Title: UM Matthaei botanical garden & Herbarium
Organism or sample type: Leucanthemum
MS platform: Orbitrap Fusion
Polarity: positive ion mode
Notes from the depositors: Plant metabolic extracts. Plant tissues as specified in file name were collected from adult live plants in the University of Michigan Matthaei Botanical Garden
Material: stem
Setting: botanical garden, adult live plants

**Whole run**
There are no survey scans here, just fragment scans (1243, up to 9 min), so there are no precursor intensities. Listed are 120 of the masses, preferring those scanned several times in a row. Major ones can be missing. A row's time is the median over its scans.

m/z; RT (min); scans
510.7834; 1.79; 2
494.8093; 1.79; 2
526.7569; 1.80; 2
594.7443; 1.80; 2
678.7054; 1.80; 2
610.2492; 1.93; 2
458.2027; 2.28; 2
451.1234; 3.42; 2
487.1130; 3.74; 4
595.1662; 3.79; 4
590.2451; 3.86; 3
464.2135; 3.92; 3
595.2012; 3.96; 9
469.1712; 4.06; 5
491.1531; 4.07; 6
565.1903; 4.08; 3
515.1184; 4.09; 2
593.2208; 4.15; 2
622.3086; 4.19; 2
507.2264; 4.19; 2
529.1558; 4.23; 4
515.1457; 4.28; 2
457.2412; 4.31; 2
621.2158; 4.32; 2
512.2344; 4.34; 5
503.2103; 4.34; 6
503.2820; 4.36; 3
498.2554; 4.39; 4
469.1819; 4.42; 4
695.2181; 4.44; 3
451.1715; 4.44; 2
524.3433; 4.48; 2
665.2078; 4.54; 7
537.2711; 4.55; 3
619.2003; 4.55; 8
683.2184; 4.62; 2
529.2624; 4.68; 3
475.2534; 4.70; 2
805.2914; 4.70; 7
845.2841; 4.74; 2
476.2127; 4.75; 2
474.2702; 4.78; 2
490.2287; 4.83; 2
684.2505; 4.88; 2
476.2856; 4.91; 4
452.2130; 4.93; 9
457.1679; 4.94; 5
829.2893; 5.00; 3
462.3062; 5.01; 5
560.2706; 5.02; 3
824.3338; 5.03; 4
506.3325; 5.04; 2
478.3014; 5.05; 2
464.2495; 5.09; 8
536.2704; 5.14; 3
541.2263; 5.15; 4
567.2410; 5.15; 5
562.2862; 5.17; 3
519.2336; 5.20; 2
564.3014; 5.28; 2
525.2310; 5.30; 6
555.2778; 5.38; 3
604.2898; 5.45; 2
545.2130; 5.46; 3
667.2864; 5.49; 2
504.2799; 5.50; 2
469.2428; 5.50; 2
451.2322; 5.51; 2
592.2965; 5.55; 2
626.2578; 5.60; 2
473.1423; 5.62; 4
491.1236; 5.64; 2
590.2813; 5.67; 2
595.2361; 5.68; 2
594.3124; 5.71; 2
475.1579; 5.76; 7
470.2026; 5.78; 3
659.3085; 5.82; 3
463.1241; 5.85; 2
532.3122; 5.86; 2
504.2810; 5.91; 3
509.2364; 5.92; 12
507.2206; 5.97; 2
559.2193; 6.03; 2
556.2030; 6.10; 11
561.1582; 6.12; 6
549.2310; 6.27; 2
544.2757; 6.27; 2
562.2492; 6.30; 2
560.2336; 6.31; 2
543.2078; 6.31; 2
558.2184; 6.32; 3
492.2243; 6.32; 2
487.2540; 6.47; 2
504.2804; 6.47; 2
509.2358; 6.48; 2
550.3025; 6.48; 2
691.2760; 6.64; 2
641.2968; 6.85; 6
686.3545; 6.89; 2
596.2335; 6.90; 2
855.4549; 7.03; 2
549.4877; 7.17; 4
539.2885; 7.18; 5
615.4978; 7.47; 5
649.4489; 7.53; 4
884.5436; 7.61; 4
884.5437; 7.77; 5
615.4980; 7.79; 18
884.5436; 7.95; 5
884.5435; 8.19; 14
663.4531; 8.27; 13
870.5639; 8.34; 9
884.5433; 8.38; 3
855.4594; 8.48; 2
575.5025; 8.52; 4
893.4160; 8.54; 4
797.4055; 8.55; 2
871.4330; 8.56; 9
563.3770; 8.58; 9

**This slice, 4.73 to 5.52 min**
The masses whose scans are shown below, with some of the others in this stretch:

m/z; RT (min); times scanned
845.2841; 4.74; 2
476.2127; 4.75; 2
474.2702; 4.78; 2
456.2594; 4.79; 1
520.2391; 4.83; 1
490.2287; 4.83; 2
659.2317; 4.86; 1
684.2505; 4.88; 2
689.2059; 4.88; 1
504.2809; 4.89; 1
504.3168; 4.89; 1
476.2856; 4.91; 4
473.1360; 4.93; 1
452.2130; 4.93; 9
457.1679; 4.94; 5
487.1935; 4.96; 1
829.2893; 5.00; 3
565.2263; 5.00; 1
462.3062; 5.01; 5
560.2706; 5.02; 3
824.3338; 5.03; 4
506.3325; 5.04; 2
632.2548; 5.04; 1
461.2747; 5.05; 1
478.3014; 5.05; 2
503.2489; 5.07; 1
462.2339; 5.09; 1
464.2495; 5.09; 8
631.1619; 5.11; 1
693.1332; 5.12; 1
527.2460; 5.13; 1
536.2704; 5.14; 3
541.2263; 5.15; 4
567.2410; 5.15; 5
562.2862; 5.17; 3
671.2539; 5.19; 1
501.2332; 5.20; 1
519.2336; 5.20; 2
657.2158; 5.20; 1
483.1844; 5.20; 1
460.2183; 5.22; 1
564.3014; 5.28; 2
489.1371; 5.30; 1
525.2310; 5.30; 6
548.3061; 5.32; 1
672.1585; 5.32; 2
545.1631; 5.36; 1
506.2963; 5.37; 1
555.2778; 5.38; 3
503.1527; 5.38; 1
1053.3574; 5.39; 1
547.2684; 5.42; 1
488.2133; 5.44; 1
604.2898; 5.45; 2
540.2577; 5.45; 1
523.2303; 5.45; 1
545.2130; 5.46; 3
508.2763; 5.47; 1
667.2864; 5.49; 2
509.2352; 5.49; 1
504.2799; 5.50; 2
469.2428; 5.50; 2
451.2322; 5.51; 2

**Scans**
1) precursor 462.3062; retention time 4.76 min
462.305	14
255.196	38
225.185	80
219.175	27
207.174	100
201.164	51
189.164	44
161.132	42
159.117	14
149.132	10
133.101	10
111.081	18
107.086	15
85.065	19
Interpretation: Ion C23H44NO8+, likely [M+NH4]+ of C23H40O8; structure open. Confidence 0.72.
Peak assignments:
462.305 = C23H44NO8+ precursor
255.196 = C15H27O3+
225.185 = C14H25O2+
219.175 = C15H23O+
207.174 = C14H23O+
201.164 = C15H21+
189.164 = C14H21+
161.132 = C12H17+
159.117 = C12H15+
149.132 = C11H17+
133.101 = C10H13+
111.081 = C7H11O+
107.086 = C8H11+
85.065 = C5H9O+

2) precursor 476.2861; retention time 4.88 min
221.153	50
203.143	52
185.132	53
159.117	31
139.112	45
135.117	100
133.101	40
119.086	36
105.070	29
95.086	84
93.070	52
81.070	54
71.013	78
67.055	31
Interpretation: Ion C23H42NO9+, likely [M+NH4]+ of C23H38O9; structure open. A better scan would help confirm this. Confidence 0.89.
Peak assignments:
221.153 = C14H21O2+
203.143 = C14H19O+
185.132 = C14H17+
159.117 = C12H15+
139.112 = C9H15O+
135.117 = C10H15+
133.101 = C10H13+
119.086 = C9H11+
105.070 = C8H9+
95.086 = C7H11+
93.070 = C7H9+
81.070 = C6H9+
71.013 = C3H3O2+
67.055 = C5H7+

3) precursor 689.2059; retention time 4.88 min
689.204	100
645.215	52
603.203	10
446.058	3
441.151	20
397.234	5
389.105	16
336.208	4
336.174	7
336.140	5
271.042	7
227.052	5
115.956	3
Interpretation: Ion C31H38NaO16+, likely [M+Na]+ of C31H38O16; structure open. Confidence 0.93.
Peak assignments:
689.204 = C31H38NaO16+ precursor
645.215 = C30H38NaO14+ (loss of CO2)
603.203 = C28H36NaO13+ (loss of C3H2O3)
441.151 = C22H26NaO8+
397.234 = C23H34NaO4+
389.105 = C14H22NaO11+
336.174 = C22H24O3+•
271.042 = C9H12NaO8+
227.052 = C8H12NaO6+

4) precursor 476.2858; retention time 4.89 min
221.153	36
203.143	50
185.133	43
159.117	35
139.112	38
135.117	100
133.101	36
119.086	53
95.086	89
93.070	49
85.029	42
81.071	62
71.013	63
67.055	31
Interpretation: Ion C23H42NO9+, likely [M+NH4]+ of C23H38O9; structure open. A better scan would help confirm this. Confidence 0.88.
Peak assignments:
221.153 = C14H21O2+
203.143 = C14H19O+
185.133 = C14H17+
159.117 = C12H15+
139.112 = C9H15O+
135.117 = C10H15+
133.101 = C10H13+
119.086 = C9H11+
95.086 = C7H11+
93.070 = C7H9+
85.029 = C4H5O2+
81.071 = C6H9+
71.013 = C3H3O2+
67.055 = C5H7+

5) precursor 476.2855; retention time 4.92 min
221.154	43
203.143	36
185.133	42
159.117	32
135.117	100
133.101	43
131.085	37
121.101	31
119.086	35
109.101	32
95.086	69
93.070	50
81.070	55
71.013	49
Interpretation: Ion C23H42NO9+, likely [M+NH4]+ of C23H38O9; structure open. A better scan would help confirm this. Confidence 0.84.
Peak assignments:
221.154 = C14H21O2+
203.143 = C14H19O+
185.133 = C14H17+
159.117 = C12H15+
135.117 = C10H15+
133.101 = C10H13+
131.085 = C10H11+
121.101 = C9H13+
119.086 = C9H11+
109.101 = C8H13+
95.086 = C7H11+
93.070 = C7H9+
81.070 = C6H9+
71.013 = C3H3O2+

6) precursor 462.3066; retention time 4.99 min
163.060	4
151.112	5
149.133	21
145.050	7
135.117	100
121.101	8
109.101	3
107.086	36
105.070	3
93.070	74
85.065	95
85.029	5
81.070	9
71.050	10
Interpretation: Ion C23H44NO8+, likely [M+NH4]+ of C23H40O8; structure open. Confidence 0.86.
Peak assignments:
163.060 = C6H11O5+
151.112 = C10H15O+
149.133 = C11H17+
145.050 = C6H9O4+
135.117 = C10H15+
121.101 = C9H13+
107.086 = C8H11+
93.070 = C7H9+
85.065 = C5H9O+
85.029 = C4H5O2+
81.070 = C6H9+
71.050 = C4H7O+

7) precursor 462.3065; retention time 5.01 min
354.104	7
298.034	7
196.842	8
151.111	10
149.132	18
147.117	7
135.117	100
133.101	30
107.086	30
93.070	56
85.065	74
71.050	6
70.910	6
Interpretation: Ion C23H44NO8+, likely [M+NH4]+ of C23H40O8; structure open. Confidence 0.84.
Peak assignments:
151.111 = C10H15O+
149.132 = C11H17+
147.117 = C11H15+
135.117 = C10H15+
133.101 = C10H13+
107.086 = C8H11+
93.070 = C7H9+
85.065 = C5H9O+
71.050 = C4H7O+

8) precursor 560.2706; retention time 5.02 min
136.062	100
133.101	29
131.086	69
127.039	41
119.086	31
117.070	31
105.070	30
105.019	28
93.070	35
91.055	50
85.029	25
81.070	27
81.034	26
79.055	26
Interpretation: Ion C26H42NO12+, likely [M+NH4]+ of C26H38O12; structure open. Confidence 0.96.
Peak assignments:
133.101 = C10H13+
131.086 = C10H11+
127.039 = C6H7O3+
119.086 = C9H11+
117.070 = C9H9+
105.070 = C8H9+
105.019 = C3H5O4+
93.070 = C7H9+
91.055 = C7H7+
85.029 = C4H5O2+
81.070 = C6H9+
81.034 = C5H5O+
79.055 = C6H7+

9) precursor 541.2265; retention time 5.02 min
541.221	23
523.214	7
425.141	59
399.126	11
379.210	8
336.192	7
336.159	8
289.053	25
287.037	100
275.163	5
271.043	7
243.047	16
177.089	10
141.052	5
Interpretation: Ion C24H38NaO12+, likely [M+Na]+ of C24H38O12; structure open. A better scan would help confirm this. Confidence 0.91.
Peak assignments:
541.221 = C24H38NaO12+ precursor
523.214 = C24H36NaO11+ (loss of H2O)
425.141 = C18H26NaO10+ (loss of C6H12O2)
399.126 = C16H24NaO10+ (loss of C8H14O2)
289.053 = C9H14NaO9+
287.037 = C9H12NaO9+
275.163 = C15H24NaO3+
271.043 = C9H12NaO8+
243.047 = C8H12NaO7+
177.089 = C9H14NaO2+
141.052 = C5H10NaO3+

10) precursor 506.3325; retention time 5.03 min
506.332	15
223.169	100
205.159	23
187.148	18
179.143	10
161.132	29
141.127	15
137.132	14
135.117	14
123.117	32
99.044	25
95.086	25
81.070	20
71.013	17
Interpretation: Ion formula C25H48NO9+; adduct and structure open. Confidence 0.98.
Peak assignments:
506.332 = C25H48NO9+ precursor
223.169 = C14H23O2+
205.159 = C14H21O+
187.148 = C14H19+
179.143 = C12H19O+
161.132 = C12H17+
141.127 = C9H17O+
137.132 = C10H17+
135.117 = C10H15+
123.117 = C9H15+
99.044 = C5H7O2+
95.086 = C7H11+
81.070 = C6H9+
71.013 = C3H3O2+

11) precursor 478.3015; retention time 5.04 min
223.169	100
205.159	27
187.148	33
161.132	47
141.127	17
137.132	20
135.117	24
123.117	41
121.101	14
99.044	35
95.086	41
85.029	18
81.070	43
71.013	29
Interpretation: Ion C23H44NO9+, likely [M+NH4]+ of C23H40O9; structure open. A better scan would help confirm this. Confidence 0.82.
Peak assignments:
223.169 = C14H23O2+
205.159 = C14H21O+
187.148 = C14H19+
161.132 = C12H17+
141.127 = C9H17O+
137.132 = C10H17+
135.117 = C10H15+
123.117 = C9H15+
121.101 = C9H13+
99.044 = C5H7O2+
95.086 = C7H11+
85.029 = C4H5O2+
81.070 = C6H9+
71.013 = C3H3O2+

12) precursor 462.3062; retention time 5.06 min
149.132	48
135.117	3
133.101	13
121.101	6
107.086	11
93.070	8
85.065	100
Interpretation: Ion C23H44NO8+, likely [M+NH4]+ of C23H40O8; structure open. Confidence 0.77.
Peak assignments:
149.132 = C11H17+
133.101 = C10H13+
121.101 = C9H13+
107.086 = C8H11+
93.070 = C7H9+
85.065 = C5H9O+

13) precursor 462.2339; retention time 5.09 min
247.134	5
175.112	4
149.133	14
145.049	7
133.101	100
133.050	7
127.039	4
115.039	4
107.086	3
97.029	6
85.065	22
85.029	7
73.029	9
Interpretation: Level 3: related to the [M+NH4]+ ion of Rosarin, OCC1OC(OCC2OC(OCC=Cc3ccccc3)C(O)C(O)C2O)C(O)C1O, with +CH4 (+16.0313 Da). (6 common, 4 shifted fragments) That gives C21H32O10 ([M+NH4]+). The formula is firmer than the structure.
Peak assignments:
247.134 = C15H19O3+
145.049 = C6H9O4+
133.101 = C10H13+
133.050 = C5H9O4+
127.039 = C6H7O3+
107.086 = C8H11+
97.029 = C5H5O2+
85.065 = C5H9O+
85.029 = C4H5O2+
73.029 = C3H5O2+

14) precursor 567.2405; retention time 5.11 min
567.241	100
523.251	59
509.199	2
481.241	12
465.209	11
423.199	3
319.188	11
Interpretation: Ion C26H40NaO12+, likely [M+Na]+ of C26H40O12; structure open. Confidence 0.99.
Peak assignments:
567.241 = C26H40NaO12+ precursor
523.251 = C25H40NaO10+ (loss of CO2)
509.199 = C23H34NaO11+ (loss of C3H6O)
481.241 = C23H38NaO9+ (loss of C3H2O3)
465.209 = C22H34NaO9+ (loss of C4H6O3)
423.199 = C20H32NaO8+ (loss of C6H8O4)
319.188 = C17H28NaO4+

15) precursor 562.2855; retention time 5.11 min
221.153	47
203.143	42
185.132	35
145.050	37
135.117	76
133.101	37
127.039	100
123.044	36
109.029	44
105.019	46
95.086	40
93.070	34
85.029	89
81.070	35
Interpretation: Appears at about the same time as scan 14, and together they fit one molecule, C26H40O12, as [M+Na]+ there and [M+NH4]+ here. The ion is then C26H44NO12+.
Peak assignments:
221.153 = C14H21O2+
203.143 = C14H19O+
185.132 = C14H17+
145.050 = C6H9O4+
135.117 = C10H15+
133.101 = C10H13+
127.039 = C6H7O3+
123.044 = C7H7O2+
109.029 = C6H5O2+
105.019 = C3H5O4+
95.086 = C7H11+
93.070 = C7H9+
85.029 = C4H5O2+
81.070 = C6H9+

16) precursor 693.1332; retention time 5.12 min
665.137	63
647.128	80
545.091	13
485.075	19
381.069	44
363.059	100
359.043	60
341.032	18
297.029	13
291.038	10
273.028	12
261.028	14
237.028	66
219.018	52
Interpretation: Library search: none. No confident formula. Losses from the precursor: CO to 665.137, CH2O2 to 647.128.

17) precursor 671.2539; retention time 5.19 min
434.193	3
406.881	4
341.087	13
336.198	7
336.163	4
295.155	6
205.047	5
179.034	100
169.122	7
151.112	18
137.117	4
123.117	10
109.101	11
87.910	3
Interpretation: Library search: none. No confident formula. Low-mass fragments fit 123.117 C9H15+, 109.101 C8H13+.

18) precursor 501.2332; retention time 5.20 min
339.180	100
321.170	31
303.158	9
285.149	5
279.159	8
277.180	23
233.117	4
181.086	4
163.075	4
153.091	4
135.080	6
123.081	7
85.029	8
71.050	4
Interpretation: Ion C24H37O11+, likely [M+H]+ of C24H36O11; structure open. Confidence 0.82.
Peak assignments:
339.180 = C18H27O6+ (loss of C6H10O5)
321.170 = C18H25O5+ (loss of C6H12O6)
303.158 = C18H23O4+ (loss of C6H14O7)
279.159 = C16H23O4+
277.180 = C17H25O3+
181.086 = C10H13O3+
163.075 = C10H11O2+
153.091 = C9H13O2+
135.080 = C9H11O+
123.081 = C8H11O+
85.029 = C4H5O2+
71.050 = C4H7O+

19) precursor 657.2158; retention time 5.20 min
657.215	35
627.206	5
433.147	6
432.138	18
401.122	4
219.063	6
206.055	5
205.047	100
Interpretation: Tentative composition C31H38NaO14+. Confidence 0.61.
Peak assignments:
657.215 = C31H38NaO14+ precursor
627.206 = C30H36NaO13+ (loss of CH2O)
433.147 = C20H26NaO9+
432.138 = C20H25NaO9+•
219.063 = C10H12NaO4+
205.047 = C9H10NaO4+

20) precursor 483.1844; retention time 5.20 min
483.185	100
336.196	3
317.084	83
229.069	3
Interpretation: Ion C21H32NaO11+, likely [M+Na]+ of C21H32O11; structure open. A better scan would help confirm this. Confidence 0.74.
Peak assignments:
483.185 = C21H32NaO11+ precursor
317.084 = C11H18NaO9+ (loss of C10H14O2)

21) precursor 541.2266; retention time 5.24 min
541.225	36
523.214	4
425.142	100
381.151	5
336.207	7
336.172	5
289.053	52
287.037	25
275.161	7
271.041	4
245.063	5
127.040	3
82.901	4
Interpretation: Ion C24H38NaO12+, likely [M+Na]+ of C24H38O12; structure open. A better scan would help confirm this. Confidence 0.91.
Peak assignments:
541.225 = C24H38NaO12+ precursor
523.214 = C24H36NaO11+ (loss of H2O)
425.142 = C18H26NaO10+ (loss of C6H12O2)
381.151 = C17H26NaO8+ (loss of C7H12O4)
289.053 = C9H14NaO9+
287.037 = C9H12NaO9+
275.161 = C15H24NaO3+
245.063 = C8H14NaO7+

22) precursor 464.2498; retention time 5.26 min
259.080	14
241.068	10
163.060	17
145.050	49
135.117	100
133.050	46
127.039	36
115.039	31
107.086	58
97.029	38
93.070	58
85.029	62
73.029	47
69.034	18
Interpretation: Ion C21H38NO10+, likely [M+NH4]+ of C21H34O10; structure open. Confidence 0.97. Class: Prenol lipids.
Peak assignments:
259.080 = C11H15O7+
163.060 = C6H11O5+
145.050 = C6H9O4+
135.117 = C10H15+
133.050 = C5H9O4+
127.039 = C6H7O3+
115.039 = C5H7O3+
107.086 = C8H11+
97.029 = C5H5O2+
93.070 = C7H9+
85.029 = C4H5O2+
73.029 = C3H5O2+
69.034 = C4H5O+
Ranked candidates for C21H34O10 [M+NH4]+:
CC1(C)C2CC=C(COC3OC(COC4OCC(O)(CO)C4O)C(O)C(O)C3O)C1C2: 7%
CC1(C)C2CC=C(COC3OC(COC4OC(CO)C(O)C4O)C(O)C(O)C3O)C1C2: 6%
CC1(C)C2C=C(COC3OC(COC4OCC(O)(CO)C4O)C(O)C(O)C3O)CC1C2: 6%
CC1(C)C2CC=C(COC3OC(COC4OCC(O)C(O)C4O)C(O)C(O)C3O)C1C2: 5%
other: 76%

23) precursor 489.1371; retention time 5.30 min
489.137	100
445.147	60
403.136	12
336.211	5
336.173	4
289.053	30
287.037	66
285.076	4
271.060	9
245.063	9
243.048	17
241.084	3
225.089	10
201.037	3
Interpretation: Ion C22H26NaO11+, likely [M+Na]+ of C22H26O11; structure open. Confidence 0.80.
Peak assignments:
489.137 = C22H26NaO11+ precursor
445.147 = C21H26NaO9+ (loss of CO2)
403.136 = C19H24NaO8+ (loss of C3H2O3)
289.053 = C9H14NaO9+
287.037 = C9H12NaO9+
285.076 = C16H13O5+
271.060 = C15H11O5+
245.063 = C8H14NaO7+
243.048 = C8H12NaO7+
241.084 = C13H14NaO3+
225.089 = C13H14NaO2+
201.037 = C6H10NaO6+

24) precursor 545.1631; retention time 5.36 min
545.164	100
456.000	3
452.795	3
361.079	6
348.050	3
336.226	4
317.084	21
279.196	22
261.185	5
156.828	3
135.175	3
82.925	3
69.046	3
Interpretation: Tentative composition C25H30NaO12+. Confidence 0.64.
Peak assignments:
545.164 = C25H30NaO12+ precursor
317.084 = C11H18NaO9+
279.196 = C17H27O3+
261.185 = C17H25O2+

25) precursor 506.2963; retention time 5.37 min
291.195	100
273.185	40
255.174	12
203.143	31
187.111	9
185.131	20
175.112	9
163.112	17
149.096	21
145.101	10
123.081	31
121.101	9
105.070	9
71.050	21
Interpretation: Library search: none. No confident formula. Low-mass fragments fit 163.112 C11H15O+, 149.096 C10H13O+, 145.101 C11H13+, 123.081 C8H11O+, 121.101 C9H13+, 105.070 C8H9+, 71.050 C4H7O+.

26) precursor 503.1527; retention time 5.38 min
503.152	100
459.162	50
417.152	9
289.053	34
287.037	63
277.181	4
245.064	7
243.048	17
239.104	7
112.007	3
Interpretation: Ion C23H28NaO11+, likely [M+Na]+ of C23H28O11; structure open. Confidence 0.99.
Peak assignments:
503.152 = C23H28NaO11+ precursor
459.162 = C22H28NaO9+ (loss of CO2)
417.152 = C20H26NaO8+ (loss of C3H2O3)
289.053 = C9H14NaO9+
287.037 = C9H12NaO9+
277.181 = C17H25O3+
245.064 = C8H14NaO7+
243.048 = C8H12NaO7+
239.104 = C14H16NaO2+

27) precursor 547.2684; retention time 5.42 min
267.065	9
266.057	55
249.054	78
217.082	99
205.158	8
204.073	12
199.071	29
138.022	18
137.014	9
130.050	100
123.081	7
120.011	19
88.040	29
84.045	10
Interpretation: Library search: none. No confident formula. Low-mass fragments fit 130.050 C5H8NO3+, 123.081 C8H11O+, 88.040 C3H6NO2+, 84.045 C4H6NO+.

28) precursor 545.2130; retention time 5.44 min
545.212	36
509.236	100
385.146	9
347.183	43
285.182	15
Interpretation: Tentative composition C24H39ClNaO10+. Confidence 0.68.
Peak assignments:
545.212 = C24H39ClNaO10+ precursor
509.236 = C24H38NaO10+ (loss of HCl)
385.146 = C16H26NaO9+ (loss of C8H13ClO)
347.183 = C18H28NaO5+ (loss of C6H11ClO5)
285.182 = C17H26NaO2+

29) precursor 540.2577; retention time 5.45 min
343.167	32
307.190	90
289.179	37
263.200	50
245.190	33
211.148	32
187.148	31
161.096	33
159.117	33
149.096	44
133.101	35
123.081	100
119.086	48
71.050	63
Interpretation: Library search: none. Tentative formulas, best first: C23H43NO11P+ 0.26; C30H38NO8+ 0.21. Low-mass fragments fit 159.117 C12H15+, 133.101 C10H13+, 123.081 C8H11O+, 119.086 C9H11+, 71.050 C4H7O+.

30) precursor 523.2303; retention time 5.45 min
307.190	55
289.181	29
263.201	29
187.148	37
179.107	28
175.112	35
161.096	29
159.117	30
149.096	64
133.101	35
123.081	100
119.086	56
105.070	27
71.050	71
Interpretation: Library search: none. Tentative formulas, best first: C23H40O11P+ 0.30; C28H36NaO8+ 0.08. Low-mass fragments fit 159.117 C12H15+, 133.101 C10H13+, 123.081 C8H11O+, 119.086 C9H11+, 105.070 C8H9+, 71.050 C4H7O+.

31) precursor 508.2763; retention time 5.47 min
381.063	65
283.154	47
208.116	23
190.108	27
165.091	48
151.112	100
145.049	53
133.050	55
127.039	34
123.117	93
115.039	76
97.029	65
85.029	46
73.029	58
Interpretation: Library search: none. Tentative formulas, best first: C23H42NO11+ 0.72. The first would be C23H38O11 as [M+NH4]+. Assuming C23H42NO11+: assigned product ions: 283.154 C15H23O5+, 190.108 C8H16NO4+, 165.091 C10H13O2+, 151.112 C10H15O+, 145.049 C6H9O4+, 133.050 C5H9O4+, 127.039 C6H7O3+, 123.117 C9H15+, 115.039 C5H7O3+, 97.029 C5H5O2+, 85.029 C4H5O2+, 73.029 C3H5O2+.

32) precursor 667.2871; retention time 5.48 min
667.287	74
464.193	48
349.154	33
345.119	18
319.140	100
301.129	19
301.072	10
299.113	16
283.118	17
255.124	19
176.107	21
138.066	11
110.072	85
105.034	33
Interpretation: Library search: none. No confident formula. Low-mass fragments fit 138.066 C6H8N3O+.

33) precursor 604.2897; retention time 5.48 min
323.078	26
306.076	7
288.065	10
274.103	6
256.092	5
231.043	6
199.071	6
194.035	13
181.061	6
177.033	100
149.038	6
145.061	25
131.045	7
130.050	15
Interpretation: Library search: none. No confident formula. Low-mass fragments fit 145.061 C5H9N2O3+, 130.050 C5H8NO3+.

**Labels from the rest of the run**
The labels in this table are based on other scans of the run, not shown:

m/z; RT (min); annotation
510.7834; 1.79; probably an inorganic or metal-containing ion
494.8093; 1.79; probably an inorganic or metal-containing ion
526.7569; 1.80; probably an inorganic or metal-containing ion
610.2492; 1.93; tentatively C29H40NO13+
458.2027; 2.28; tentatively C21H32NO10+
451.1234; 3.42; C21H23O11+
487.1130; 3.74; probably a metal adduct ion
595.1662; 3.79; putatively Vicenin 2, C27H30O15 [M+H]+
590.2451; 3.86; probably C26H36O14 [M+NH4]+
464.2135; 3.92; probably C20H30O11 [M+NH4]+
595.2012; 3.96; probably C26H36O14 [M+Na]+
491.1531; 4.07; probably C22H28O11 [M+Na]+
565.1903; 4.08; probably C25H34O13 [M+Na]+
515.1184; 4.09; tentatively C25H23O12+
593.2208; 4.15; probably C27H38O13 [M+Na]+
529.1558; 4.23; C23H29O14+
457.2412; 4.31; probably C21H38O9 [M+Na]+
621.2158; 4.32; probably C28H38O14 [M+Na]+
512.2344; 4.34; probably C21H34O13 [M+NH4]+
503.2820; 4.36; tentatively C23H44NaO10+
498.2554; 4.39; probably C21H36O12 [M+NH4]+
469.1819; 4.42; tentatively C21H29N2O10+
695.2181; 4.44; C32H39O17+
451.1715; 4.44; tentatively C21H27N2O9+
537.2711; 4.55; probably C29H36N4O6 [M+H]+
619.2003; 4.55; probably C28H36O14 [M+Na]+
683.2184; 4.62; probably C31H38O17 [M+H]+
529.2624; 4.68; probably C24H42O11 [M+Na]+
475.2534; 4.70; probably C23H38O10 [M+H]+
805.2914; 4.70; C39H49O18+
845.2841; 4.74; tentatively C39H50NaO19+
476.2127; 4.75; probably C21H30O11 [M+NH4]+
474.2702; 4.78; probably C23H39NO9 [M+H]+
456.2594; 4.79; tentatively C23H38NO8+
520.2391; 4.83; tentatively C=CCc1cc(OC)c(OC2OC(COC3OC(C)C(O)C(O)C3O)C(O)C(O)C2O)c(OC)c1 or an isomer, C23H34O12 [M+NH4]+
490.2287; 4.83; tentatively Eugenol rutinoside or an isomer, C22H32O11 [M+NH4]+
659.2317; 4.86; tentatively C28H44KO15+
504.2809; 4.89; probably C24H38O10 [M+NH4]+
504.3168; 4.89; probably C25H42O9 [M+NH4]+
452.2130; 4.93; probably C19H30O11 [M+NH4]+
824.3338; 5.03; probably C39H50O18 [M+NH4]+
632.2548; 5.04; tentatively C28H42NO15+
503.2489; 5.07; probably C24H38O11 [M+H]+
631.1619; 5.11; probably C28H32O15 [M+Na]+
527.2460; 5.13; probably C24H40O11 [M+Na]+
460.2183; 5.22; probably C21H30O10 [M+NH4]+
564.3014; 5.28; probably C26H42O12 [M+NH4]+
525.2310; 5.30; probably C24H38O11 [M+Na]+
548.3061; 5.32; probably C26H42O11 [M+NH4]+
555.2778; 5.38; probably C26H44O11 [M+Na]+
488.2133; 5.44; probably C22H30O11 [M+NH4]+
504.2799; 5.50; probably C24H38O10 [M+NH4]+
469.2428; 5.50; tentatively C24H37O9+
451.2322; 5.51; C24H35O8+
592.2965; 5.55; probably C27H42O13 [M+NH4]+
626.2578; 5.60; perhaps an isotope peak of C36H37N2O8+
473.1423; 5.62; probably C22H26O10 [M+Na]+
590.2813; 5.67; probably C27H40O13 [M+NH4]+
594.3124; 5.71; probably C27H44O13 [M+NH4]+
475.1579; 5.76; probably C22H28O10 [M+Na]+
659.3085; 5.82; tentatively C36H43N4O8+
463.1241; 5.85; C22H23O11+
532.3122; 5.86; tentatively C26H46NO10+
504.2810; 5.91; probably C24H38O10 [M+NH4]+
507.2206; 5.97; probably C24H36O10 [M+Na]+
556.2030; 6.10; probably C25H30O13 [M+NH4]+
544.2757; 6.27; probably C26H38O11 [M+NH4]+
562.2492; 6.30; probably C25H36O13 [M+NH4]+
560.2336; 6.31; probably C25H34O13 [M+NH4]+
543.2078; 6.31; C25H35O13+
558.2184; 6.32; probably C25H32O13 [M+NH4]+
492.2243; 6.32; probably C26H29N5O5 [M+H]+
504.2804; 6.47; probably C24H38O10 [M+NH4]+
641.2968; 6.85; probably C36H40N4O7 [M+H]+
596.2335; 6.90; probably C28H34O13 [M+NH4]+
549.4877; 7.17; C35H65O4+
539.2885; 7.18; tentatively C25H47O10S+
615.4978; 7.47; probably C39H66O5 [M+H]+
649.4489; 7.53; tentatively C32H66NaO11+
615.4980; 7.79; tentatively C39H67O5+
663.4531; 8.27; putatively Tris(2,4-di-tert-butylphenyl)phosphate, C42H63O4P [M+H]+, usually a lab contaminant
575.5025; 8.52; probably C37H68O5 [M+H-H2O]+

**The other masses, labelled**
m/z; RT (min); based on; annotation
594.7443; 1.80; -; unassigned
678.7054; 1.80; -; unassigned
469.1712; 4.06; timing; probably [M+H]+ of the molecule that gives 491.1531 (C22H28O11)
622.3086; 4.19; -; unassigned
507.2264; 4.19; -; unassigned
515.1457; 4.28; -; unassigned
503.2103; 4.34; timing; probably [M+Na]+ of the molecule that gives 498.2554 (C21H36O12)
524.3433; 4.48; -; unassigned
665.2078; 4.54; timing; probably [M+H-H2O]+ of the molecule that gives 683.2184 (C31H38O17)
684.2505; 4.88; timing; probably [M+NH4]+ of the molecule that gives 689.2059 (C31H38O16)
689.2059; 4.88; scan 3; probably C31H38O16 [M+Na]+
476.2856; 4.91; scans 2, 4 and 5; probably C23H38O9 [M+NH4]+
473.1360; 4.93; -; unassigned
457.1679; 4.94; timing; probably [M+Na]+ of the molecule that gives 452.2130 (C19H30O11)
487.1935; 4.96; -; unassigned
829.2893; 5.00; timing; probably [M+Na]+ of the molecule that gives 824.3338 (C39H50O18)
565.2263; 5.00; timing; probably [M+Na]+ of the molecule that gives 560.2706 (C26H38O12)
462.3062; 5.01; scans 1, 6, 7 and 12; probably C23H40O8 [M+NH4]+
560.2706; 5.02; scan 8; probably C26H38O12 [M+NH4]+
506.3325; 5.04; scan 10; C25H48NO9+
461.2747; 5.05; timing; probably [M+H]+ of the molecule that gives 478.3014 (C23H40O9)
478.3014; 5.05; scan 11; probably C23H40O9 [M+NH4]+
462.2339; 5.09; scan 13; probably C21H32O10 [M+NH4]+
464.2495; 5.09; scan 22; probably C21H34O10 [M+NH4]+
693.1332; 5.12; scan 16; unassigned
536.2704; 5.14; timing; probably [M+NH4]+ of the molecule that gives 541.2263 (C24H38O12)
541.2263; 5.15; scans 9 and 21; probably C24H38O12 [M+Na]+
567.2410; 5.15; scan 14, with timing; probably [M+Na]+ of the molecule that gives 562.2862 (C26H40O12)
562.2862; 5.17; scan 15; probably C26H40O12 [M+NH4]+
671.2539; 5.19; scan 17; unassigned
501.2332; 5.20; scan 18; probably C24H36O11 [M+H]+
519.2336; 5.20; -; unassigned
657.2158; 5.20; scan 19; tentatively C31H38NaO14+
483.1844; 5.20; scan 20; probably C21H32O11 [M+Na]+
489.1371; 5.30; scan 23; probably C22H26O11 [M+Na]+
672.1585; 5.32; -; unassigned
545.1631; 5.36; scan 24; tentatively C25H30NaO12+
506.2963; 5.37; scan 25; unassigned
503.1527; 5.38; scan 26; probably C23H28O11 [M+Na]+
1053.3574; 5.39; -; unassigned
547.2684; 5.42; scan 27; unassigned
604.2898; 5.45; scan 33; unassigned
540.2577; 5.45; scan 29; unassigned
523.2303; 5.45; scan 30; unassigned
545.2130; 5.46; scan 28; tentatively C24H39ClNaO10+
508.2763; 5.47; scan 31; unassigned
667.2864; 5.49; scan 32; unassigned
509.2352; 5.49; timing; probably [M+Na]+ of the molecule that gives 504.2799 (C24H38O10)
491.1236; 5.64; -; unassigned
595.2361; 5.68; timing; probably [M+Na]+ of the molecule that gives 590.2813 (C27H40O13)
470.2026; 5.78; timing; probably [M+NH4]+ of the molecule that gives 475.1579 (C22H28O10)
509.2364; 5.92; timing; probably [M+Na]+ of the molecule that gives 504.2810 (C24H38O10)
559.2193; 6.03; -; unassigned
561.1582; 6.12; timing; probably [M+Na]+ of the molecule that gives 556.2030 (C25H30O13)
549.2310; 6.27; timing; probably [M+Na]+ of the molecule that gives 544.2757 (C26H38O11)
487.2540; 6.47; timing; probably [M+H]+ of the molecule that gives 504.2804 (C24H38O10)
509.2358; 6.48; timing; probably [M+Na]+ of the molecule that gives 504.2804 (C24H38O10)
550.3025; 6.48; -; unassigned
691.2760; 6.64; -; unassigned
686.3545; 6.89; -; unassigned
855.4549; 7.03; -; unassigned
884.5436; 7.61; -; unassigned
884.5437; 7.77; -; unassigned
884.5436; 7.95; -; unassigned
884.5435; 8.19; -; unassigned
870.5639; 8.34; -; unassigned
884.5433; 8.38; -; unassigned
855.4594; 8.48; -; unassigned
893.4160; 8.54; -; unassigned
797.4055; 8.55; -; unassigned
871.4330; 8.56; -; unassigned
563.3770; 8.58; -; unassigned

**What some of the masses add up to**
- At 4.07 min, 2 masses probably come from one molecule, C22H28O11: 491.1531 [M+Na]+ and 469.1712 [M+H]+.
- At 4.39 min, 2 masses probably come from one molecule, C21H36O12: 498.2554 [M+NH4]+ and 503.2103 [M+Na]+.
- At 4.62 min, 2 masses probably come from one molecule, C31H38O17: 683.2184 [M+H]+ and 665.2078 [M+H-H2O]+.
- At 4.88 min, 2 masses probably come from one molecule, C31H38O16: 689.2059 [M+Na]+ and 684.2505 [M+NH4]+.
- At 4.93 min, 2 masses probably come from one molecule, C19H30O11: 452.2130 [M+NH4]+ and 457.1679 [M+Na]+.
- At 5.02 min, 2 masses probably come from one molecule, C26H38O12: 560.2706 [M+NH4]+ and 565.2263 [M+Na]+.
- At 5.03 min, 2 masses probably come from one molecule, C39H50O18: 824.3338 [M+NH4]+ and 829.2893 [M+Na]+.
- At 5.05 min, 2 masses probably come from one molecule, C23H40O9: 478.3014 [M+NH4]+ and 461.2747 [M+H]+.
- At 5.15 min, 2 masses probably come from one molecule, C24H38O12: 541.2263 [M+Na]+ and 536.2704 [M+NH4]+.
- At 5.17 min, 2 masses probably come from one molecule, C26H40O12: 562.2862 [M+NH4]+ and 567.2410 [M+Na]+.
- At 5.50 min, 2 masses probably come from one molecule, C24H38O10: 504.2799 [M+NH4]+ and 509.2352 [M+Na]+.
- At 5.67 min, 2 masses probably come from one molecule, C27H40O13: 590.2813 [M+NH4]+ and 595.2361 [M+Na]+.
- At 5.76 min, 2 masses probably come from one molecule, C22H28O10: 475.1579 [M+Na]+ and 470.2026 [M+NH4]+.
- At 5.91 min, 2 masses probably come from one molecule, C24H38O10: 504.2810 [M+NH4]+ and 509.2364 [M+Na]+.
- At 6.10 min, 2 masses probably come from one molecule, C25H30O13: 556.2030 [M+NH4]+ and 561.1582 [M+Na]+.
- At 6.27 min, 2 masses probably come from one molecule, C26H38O11: 544.2757 [M+NH4]+ and 549.2310 [M+Na]+.
- At 6.47 min, 3 masses probably come from one molecule, C24H38O10: 504.2804 [M+NH4]+, 487.2540 [M+H]+ and 509.2358 [M+Na]+.